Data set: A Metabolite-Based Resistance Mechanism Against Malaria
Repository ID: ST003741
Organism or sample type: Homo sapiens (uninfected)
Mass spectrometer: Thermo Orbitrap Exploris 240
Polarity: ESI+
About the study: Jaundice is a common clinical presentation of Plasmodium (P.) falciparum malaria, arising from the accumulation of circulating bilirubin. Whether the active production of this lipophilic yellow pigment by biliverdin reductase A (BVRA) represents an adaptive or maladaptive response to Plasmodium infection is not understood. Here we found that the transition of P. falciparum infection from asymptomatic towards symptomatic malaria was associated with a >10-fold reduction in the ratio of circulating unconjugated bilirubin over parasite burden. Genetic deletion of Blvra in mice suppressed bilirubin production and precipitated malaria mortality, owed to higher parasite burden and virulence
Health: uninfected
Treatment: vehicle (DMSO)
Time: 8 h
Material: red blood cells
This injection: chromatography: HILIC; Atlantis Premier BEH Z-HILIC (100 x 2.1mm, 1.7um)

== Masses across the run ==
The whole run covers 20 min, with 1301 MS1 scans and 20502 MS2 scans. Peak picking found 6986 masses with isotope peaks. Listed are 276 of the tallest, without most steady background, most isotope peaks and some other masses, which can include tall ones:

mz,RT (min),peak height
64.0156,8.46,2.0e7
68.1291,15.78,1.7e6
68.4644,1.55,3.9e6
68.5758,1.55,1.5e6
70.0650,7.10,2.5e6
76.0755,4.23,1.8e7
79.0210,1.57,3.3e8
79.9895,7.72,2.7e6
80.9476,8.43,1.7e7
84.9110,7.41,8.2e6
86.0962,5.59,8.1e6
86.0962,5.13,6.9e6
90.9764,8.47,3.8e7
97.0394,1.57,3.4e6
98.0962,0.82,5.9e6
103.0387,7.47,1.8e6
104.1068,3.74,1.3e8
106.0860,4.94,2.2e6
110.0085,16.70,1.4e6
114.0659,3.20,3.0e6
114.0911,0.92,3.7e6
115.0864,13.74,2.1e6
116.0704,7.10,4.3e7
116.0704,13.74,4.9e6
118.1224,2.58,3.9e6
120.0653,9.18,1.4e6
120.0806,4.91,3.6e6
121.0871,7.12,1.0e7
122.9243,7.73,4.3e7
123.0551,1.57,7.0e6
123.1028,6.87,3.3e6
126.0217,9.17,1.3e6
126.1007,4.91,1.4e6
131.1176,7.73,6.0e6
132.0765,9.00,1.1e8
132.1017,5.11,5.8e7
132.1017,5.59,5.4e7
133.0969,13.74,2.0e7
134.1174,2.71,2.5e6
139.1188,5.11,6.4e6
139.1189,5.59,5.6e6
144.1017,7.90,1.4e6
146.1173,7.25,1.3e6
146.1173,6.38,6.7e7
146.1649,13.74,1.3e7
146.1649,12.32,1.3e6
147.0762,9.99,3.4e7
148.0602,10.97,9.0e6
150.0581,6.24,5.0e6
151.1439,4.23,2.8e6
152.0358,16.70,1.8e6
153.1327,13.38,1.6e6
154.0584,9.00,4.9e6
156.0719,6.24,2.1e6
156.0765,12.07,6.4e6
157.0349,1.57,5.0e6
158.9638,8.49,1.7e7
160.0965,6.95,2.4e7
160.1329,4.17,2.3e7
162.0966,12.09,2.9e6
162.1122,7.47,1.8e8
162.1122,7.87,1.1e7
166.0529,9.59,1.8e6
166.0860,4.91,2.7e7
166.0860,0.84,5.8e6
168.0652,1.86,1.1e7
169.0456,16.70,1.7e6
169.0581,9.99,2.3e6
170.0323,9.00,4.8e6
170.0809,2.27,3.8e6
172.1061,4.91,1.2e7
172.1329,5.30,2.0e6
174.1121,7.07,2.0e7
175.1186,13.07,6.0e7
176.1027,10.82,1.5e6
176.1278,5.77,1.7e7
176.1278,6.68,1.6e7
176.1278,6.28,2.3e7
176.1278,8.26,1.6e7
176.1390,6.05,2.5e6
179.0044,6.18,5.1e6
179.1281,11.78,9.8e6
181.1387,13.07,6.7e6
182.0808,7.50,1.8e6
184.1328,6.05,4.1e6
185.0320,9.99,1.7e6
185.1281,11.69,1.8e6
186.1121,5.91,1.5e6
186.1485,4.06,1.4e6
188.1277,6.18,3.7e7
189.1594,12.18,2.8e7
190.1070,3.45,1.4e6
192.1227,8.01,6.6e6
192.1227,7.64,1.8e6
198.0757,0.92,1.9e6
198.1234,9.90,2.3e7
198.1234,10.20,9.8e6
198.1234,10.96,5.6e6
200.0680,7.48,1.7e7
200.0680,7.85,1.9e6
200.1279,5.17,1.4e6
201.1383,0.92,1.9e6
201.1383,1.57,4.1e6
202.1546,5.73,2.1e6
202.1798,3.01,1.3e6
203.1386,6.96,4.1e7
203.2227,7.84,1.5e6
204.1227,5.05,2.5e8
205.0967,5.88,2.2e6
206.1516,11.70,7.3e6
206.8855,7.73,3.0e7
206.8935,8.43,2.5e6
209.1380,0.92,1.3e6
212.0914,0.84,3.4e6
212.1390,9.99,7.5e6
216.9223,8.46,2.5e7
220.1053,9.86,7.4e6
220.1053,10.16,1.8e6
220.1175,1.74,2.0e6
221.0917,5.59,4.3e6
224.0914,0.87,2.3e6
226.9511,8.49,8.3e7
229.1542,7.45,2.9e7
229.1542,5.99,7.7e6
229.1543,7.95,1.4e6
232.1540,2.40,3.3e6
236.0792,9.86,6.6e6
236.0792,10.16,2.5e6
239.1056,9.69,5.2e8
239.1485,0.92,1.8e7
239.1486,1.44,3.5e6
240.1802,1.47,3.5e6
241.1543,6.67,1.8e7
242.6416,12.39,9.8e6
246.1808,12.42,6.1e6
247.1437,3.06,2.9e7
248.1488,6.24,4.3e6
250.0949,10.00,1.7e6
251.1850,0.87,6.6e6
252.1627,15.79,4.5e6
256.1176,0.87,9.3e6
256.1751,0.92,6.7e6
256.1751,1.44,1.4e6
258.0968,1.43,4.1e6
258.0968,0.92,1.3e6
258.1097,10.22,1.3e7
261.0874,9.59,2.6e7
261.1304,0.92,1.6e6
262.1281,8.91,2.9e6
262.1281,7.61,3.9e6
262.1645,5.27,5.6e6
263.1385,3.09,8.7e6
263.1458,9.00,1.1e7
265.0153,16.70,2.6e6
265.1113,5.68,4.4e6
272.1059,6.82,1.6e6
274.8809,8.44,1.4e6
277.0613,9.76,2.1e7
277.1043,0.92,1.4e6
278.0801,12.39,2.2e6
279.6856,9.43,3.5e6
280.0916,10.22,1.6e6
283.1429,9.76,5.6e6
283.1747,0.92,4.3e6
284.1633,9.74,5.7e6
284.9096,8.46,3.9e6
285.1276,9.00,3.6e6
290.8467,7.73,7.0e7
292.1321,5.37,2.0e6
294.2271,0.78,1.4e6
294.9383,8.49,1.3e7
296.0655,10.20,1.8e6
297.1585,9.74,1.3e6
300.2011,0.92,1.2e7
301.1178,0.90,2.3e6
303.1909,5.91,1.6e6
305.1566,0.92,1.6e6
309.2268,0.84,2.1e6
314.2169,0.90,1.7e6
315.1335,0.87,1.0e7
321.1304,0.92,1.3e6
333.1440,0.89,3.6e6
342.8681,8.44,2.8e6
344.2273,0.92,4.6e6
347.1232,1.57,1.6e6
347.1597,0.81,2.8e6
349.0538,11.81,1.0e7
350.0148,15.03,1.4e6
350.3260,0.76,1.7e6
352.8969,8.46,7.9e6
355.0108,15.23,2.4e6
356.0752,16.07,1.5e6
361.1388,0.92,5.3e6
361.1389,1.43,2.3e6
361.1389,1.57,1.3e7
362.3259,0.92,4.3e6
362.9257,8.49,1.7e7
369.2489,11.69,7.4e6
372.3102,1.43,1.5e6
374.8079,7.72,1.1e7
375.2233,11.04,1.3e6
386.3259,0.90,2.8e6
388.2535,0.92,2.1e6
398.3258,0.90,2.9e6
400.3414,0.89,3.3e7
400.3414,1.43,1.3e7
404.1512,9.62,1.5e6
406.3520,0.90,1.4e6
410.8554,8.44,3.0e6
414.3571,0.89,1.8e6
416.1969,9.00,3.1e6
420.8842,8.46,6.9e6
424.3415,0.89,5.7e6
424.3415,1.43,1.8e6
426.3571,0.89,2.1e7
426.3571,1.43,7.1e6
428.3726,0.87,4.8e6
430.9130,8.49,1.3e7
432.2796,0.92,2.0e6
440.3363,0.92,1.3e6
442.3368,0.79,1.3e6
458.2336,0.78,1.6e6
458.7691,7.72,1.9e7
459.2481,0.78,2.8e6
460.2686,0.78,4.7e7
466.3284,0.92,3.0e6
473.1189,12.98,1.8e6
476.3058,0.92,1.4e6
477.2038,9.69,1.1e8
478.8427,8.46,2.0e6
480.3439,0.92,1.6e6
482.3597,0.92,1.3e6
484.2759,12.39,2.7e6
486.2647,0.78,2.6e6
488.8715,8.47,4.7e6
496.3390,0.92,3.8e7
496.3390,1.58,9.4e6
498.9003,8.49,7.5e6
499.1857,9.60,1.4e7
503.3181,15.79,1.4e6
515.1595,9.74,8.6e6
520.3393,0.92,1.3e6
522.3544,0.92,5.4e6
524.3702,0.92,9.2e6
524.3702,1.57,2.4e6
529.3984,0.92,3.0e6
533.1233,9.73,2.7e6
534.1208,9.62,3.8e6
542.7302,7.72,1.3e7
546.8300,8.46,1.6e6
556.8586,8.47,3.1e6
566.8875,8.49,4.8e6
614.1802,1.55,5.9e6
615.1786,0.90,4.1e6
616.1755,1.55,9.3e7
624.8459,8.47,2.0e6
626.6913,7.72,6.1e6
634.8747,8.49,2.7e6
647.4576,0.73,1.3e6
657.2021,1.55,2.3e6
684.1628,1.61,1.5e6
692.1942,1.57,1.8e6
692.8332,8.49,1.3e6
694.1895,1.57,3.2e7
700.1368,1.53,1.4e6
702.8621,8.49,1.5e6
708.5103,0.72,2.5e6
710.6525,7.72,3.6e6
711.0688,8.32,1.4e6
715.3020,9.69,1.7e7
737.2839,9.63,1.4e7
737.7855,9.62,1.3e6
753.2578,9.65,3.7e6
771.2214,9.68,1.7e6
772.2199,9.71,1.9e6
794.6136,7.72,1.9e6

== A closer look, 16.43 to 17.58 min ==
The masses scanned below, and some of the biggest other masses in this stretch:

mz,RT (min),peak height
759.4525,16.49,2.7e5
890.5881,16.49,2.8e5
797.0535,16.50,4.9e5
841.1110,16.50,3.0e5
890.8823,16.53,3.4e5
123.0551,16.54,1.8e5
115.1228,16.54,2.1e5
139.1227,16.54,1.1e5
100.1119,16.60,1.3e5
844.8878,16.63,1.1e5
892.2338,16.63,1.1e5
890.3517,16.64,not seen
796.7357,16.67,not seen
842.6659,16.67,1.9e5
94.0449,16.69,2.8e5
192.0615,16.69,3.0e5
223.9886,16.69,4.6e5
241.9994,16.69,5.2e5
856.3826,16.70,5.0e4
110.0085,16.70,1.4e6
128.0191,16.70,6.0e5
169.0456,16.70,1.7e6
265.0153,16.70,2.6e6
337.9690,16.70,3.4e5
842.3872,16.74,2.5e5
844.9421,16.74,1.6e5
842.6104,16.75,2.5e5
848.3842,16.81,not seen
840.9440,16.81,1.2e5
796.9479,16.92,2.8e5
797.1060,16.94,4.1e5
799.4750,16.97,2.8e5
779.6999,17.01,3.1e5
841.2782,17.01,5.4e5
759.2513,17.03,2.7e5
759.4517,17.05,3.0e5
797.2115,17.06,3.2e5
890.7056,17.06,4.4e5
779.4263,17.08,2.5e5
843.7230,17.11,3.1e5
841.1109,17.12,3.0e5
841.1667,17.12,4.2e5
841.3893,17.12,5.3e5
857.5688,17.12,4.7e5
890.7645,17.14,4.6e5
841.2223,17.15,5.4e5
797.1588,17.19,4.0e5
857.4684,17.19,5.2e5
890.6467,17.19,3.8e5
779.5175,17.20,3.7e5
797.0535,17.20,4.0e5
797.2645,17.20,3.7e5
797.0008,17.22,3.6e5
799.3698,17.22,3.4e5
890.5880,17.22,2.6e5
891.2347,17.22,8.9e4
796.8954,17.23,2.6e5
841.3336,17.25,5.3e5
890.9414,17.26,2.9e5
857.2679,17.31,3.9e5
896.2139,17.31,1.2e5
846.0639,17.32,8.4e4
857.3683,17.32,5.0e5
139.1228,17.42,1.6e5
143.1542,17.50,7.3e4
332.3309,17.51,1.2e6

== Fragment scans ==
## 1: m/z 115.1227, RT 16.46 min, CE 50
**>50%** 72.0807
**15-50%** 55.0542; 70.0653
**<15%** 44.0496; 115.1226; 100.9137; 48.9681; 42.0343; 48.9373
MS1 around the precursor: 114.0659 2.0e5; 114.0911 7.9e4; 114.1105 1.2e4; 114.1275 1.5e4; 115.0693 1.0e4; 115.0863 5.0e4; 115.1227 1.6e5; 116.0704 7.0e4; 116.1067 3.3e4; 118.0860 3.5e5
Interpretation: Ion C6H15N2+, likely [M+H]+ of C6H14N2; structure open.
Annotated peaks: m/z 42.0343 C2H4N+ (C4H11N lost); m/z 44.0496 C2H6N+ (C4H9N lost); m/z 55.0542 C4H7+ (C2H8N2 lost); m/z 70.0653 C4H8N+ (C2H7N lost); m/z 72.0807 C4H10N+ (C2H5N lost); m/z 115.1226 C6H15N2+ (precursor)
Chance of each structure for C6H14N2 [M+H]+: 2,4,5-trimethylimidazolidine, CC1NC(C)C(C)N1 (5%); 2-methyl-1,3-diazepane, CC1NCCCCN1 (4%); N'-ethenylbutane-1,4-diamine, C=CNCCCCN (4%); 2-(aziridin-1-yl)-2-methylpropan-1-amine, CC(C)(CN)N1CC1 (3%); none of these (84%)

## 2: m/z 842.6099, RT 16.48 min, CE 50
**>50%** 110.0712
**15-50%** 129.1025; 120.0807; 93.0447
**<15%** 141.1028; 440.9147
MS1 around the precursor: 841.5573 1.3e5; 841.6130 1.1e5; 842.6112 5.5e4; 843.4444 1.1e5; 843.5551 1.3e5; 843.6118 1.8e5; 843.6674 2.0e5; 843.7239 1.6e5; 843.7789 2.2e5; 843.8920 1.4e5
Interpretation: No confident formula. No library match. The spectrum may be mixed.

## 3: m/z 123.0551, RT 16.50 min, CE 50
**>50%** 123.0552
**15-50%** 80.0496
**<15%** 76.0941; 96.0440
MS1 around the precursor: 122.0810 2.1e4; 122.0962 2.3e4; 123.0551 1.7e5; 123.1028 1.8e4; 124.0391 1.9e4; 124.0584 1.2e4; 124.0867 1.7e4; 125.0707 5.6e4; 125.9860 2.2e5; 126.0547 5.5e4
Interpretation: Ion C6H7N2O+, likely [M+H]+ of C6H6N2O; structure open.
Annotated peaks: m/z 80.0496 C5H6N+ (HNCO lost); m/z 96.0440 C5H6NO+ (HCN lost); m/z 123.0552 C6H7N2O+ (precursor)
Chance of each structure for C6H6N2O [M+H]+: Nicotinamide, NC(=O)c1cccnc1 (49%); Isonicotinamide, NC(=O)c1ccncc1 (15%); CC1=NNC(=O)C12C=C2 (in silico) (3%); none of these (33%)

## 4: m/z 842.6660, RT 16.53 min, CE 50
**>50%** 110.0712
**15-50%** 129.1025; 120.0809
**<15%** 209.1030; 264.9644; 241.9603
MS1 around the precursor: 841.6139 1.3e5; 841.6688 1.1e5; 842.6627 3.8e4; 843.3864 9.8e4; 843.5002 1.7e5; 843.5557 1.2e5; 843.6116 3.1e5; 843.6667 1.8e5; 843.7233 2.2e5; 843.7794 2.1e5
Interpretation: No confident formula. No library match. The spectrum may be mixed.

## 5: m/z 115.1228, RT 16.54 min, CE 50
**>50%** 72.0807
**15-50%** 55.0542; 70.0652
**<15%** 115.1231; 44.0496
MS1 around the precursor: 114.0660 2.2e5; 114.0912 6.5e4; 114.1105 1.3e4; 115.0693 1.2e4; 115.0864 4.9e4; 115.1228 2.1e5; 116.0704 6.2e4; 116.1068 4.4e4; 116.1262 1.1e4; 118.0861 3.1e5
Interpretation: Ion C6H15N2+, likely [M+H]+ of C6H14N2; structure open.
Annotated peaks: m/z 44.0496 C2H6N+ (C4H9N lost); m/z 55.0542 C4H7+ (C2H8N2 lost); m/z 70.0652 C4H8N+ (C2H7N lost); m/z 72.0807 C4H10N+ (C2H5N lost); m/z 115.1231 C6H15N2+ (precursor)
Chance of each structure for C6H14N2 [M+H]+: 2,4,5-trimethylimidazolidine, CC1NC(C)C(C)N1 (5%); 2-methyl-1,3-diazepane, CC1NCCCCN1 (4%); N'-ethenylbutane-1,4-diamine, C=CNCCCCN (4%); 2-(aziridin-1-yl)-2-methylpropan-1-amine, CC(C)(CN)N1CC1 (3%); none of these (84%)

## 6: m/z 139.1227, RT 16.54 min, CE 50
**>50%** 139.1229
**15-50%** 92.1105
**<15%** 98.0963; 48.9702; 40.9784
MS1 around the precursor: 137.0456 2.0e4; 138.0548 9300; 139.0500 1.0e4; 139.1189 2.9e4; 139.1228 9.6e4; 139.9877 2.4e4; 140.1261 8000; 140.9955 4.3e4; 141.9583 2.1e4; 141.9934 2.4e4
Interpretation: Best ion formula, uncertain: C8H15N2+.

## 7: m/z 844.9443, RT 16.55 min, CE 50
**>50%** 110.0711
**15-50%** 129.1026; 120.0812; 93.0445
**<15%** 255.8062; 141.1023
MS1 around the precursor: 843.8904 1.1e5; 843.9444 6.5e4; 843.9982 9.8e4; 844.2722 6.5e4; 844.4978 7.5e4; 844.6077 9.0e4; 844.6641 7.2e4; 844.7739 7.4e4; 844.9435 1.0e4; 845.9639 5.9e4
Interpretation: No confident formula. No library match. The spectrum may be mixed.

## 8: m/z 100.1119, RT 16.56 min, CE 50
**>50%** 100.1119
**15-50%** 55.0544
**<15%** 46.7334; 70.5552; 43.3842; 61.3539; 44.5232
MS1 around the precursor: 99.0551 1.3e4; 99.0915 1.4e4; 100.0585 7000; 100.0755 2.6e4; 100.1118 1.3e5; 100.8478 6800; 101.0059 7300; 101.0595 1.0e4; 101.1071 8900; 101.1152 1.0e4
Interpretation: The ion is C6H14N+. A better scan would help confirm this.

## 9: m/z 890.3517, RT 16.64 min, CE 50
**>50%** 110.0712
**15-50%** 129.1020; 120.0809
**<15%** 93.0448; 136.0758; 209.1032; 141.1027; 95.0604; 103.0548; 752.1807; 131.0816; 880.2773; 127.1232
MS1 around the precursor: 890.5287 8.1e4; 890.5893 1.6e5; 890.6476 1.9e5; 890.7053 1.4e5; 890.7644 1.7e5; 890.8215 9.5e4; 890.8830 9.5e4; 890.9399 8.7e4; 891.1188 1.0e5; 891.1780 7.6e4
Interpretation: No confident formula. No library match.

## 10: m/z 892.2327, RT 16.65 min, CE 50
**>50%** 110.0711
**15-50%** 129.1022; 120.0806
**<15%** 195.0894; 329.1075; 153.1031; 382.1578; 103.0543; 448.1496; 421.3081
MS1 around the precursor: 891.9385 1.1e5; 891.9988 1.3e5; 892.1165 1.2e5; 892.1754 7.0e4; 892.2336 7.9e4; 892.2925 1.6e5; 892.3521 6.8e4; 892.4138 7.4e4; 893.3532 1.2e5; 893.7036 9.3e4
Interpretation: No confident formula. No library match. The spectrum may be mixed.

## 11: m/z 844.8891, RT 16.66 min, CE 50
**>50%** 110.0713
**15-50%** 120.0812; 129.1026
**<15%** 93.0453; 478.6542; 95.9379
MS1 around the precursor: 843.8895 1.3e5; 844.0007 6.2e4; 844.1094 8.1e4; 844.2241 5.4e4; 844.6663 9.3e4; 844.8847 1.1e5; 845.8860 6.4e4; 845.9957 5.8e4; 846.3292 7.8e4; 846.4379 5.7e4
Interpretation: No confident formula. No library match. The spectrum may be mixed.

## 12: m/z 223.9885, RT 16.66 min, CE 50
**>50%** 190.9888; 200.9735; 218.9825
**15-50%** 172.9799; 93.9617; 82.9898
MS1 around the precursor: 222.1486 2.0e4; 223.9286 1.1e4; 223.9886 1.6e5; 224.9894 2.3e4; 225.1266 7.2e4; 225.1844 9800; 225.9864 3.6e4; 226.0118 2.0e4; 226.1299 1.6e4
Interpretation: Likely inorganic or metal-containing ion.

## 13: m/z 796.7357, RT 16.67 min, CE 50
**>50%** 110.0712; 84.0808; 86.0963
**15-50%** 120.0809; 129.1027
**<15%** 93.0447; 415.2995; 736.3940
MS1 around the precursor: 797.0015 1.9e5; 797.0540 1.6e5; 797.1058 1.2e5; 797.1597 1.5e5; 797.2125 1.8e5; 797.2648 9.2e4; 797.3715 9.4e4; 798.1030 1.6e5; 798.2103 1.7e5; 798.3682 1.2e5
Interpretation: No confident formula. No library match.

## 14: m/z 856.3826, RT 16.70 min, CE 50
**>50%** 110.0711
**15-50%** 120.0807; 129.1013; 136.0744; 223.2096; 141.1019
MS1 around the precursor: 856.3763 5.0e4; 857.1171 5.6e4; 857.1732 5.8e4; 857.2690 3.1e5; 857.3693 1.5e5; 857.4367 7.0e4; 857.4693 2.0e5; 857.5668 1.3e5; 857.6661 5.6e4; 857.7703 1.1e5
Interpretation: No confident formula. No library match. The spectrum may be mixed.

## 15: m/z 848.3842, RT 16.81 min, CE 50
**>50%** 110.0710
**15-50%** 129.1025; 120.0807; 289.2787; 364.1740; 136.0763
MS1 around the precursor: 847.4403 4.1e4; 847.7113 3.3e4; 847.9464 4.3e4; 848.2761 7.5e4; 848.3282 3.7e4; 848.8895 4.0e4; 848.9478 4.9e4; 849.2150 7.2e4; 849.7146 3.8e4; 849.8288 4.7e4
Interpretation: No confident formula. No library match.

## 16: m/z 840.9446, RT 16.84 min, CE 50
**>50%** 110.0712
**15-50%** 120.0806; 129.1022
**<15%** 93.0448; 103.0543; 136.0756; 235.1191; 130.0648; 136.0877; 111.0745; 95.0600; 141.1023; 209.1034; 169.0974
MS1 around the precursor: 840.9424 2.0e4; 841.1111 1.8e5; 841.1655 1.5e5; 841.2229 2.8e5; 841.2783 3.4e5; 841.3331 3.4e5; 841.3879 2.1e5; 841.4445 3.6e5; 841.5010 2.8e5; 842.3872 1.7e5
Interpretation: No confident formula. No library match. The spectrum may be mixed.

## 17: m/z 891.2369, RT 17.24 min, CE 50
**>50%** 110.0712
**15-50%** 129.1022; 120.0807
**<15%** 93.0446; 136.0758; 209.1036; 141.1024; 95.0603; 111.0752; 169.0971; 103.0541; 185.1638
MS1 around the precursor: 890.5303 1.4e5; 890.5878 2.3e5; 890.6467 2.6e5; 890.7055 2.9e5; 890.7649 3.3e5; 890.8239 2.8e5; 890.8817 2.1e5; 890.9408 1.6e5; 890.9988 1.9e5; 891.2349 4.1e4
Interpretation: No confident formula. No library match. The spectrum may be mixed.

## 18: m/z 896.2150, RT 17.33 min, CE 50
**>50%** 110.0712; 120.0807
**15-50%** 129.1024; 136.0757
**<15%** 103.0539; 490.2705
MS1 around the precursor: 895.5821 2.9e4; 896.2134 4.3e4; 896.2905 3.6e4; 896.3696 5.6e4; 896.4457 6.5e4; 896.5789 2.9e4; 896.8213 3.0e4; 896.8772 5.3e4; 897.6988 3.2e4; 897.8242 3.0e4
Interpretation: No confident formula. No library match. The spectrum may be mixed.

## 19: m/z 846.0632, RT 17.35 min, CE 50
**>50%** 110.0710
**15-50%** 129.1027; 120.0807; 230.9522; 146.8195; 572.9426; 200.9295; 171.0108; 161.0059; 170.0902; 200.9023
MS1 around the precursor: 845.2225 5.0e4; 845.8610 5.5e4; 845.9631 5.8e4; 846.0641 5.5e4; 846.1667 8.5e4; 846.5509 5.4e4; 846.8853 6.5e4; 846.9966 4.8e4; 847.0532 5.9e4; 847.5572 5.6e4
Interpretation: No confident formula. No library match. The spectrum may be mixed.

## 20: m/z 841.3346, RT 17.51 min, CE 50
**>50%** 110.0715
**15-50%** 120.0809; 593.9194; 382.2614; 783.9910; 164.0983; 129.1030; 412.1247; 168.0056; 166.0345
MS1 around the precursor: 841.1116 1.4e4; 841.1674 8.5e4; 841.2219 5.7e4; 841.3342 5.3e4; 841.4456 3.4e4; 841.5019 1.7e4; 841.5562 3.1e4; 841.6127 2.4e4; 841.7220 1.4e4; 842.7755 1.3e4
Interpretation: No confident formula. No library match. The spectrum may be mixed.

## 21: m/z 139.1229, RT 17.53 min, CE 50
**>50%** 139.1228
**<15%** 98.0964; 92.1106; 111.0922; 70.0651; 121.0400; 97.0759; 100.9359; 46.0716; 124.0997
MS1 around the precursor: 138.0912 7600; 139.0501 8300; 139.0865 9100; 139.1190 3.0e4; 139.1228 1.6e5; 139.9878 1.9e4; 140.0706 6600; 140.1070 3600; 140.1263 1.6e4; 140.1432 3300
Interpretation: The ion is C8H15N2+.
Annotated peaks: m/z 70.0651 C4H8N+ (C4H7N lost); m/z 97.0759 C5H9N2+ (C3H6 lost); m/z 98.0964 C6H12N+ (C2H3N lost); m/z 111.0922 C6H11N2+ (C2H4 lost); m/z 139.1228 C8H15N2+ (precursor)

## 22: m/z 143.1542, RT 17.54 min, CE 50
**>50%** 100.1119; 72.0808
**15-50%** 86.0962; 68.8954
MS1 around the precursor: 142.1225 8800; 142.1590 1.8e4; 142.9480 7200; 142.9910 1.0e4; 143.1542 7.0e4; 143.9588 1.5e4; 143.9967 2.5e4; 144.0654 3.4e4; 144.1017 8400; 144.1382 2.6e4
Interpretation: The ion is C8H19N2+.
Annotated peaks: m/z 72.0808 C4H10N+ (C4H9N lost); m/z 86.0962 C5H12N+ (C3H7N lost); m/z 100.1119 C6H14N+ (C2H5N lost)

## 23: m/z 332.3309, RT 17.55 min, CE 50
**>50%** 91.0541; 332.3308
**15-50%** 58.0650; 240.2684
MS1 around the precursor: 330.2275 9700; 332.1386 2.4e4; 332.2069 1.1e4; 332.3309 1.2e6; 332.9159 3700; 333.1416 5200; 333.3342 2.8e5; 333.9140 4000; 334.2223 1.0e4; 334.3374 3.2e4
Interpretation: [M]+ of C23H42N: Benzyl-dimethyl-tetradecylammonium, CCCCCCCCCCCCCC[N+](C)(C)Cc1ccccc1, or an isomer much like it.
Annotated peaks: m/z 58.0650 C3H8N+; m/z 91.0541 C7H7+; m/z 240.2684 C16H34N+ (C7H8 lost); m/z 332.3308 C23H42N+ (precursor)

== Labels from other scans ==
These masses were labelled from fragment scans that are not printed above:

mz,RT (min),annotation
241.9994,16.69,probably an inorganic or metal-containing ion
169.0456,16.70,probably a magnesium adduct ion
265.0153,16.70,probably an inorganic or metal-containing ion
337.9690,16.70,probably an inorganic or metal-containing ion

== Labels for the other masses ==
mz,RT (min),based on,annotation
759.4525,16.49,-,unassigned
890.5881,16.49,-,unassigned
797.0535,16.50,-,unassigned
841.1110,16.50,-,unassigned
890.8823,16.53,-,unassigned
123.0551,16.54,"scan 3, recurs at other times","probably C6H6N2O [M+H]+ (perhaps background, or a peak's tail)"
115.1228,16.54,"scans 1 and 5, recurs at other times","probably C6H14N2 [M+H]+ (perhaps background, or a peak's tail)"
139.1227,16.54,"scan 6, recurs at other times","tentatively C8H15N2+ (perhaps background, or a peak's tail)"
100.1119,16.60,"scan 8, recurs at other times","probably C6H14N+ (perhaps background, or a peak's tail)"
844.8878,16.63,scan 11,unassigned
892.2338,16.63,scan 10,unassigned
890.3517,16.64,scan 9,unassigned
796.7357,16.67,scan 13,unassigned
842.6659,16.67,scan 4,unassigned
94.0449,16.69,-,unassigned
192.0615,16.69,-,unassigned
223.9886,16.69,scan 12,probably an inorganic or metal-containing ion
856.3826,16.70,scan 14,unassigned
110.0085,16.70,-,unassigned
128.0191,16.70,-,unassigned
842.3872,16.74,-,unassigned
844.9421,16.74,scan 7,unassigned
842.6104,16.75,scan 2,unassigned
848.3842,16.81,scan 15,unassigned
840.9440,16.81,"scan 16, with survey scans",probably an isotope peak of 840.4420
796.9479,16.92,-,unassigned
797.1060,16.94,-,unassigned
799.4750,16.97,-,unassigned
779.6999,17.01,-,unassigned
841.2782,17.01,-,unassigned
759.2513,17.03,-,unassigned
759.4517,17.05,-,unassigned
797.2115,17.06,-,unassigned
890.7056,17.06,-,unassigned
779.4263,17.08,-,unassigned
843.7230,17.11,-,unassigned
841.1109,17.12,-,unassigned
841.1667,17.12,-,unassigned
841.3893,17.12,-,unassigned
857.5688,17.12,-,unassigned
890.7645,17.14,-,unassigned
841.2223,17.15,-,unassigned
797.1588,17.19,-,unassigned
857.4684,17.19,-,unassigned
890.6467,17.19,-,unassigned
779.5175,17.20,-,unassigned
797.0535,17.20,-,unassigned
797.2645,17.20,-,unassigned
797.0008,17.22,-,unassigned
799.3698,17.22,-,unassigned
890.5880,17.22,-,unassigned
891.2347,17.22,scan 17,unassigned
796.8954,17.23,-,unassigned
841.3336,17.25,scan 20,unassigned
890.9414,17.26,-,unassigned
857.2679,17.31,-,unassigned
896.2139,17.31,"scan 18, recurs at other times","unassigned (perhaps background, or a peak's tail)"
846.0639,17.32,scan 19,unassigned
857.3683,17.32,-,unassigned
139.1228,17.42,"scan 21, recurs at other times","C8H15N2+ (perhaps background, or a peak's tail)"
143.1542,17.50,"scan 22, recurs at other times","C8H19N2+ (perhaps background, or a peak's tail)"
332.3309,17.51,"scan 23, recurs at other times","Benzyl-dimethyl-tetradecylammonium or an isomer, C23H42N [M]+, usually a lab contaminant (perhaps background, or a peak's tail)"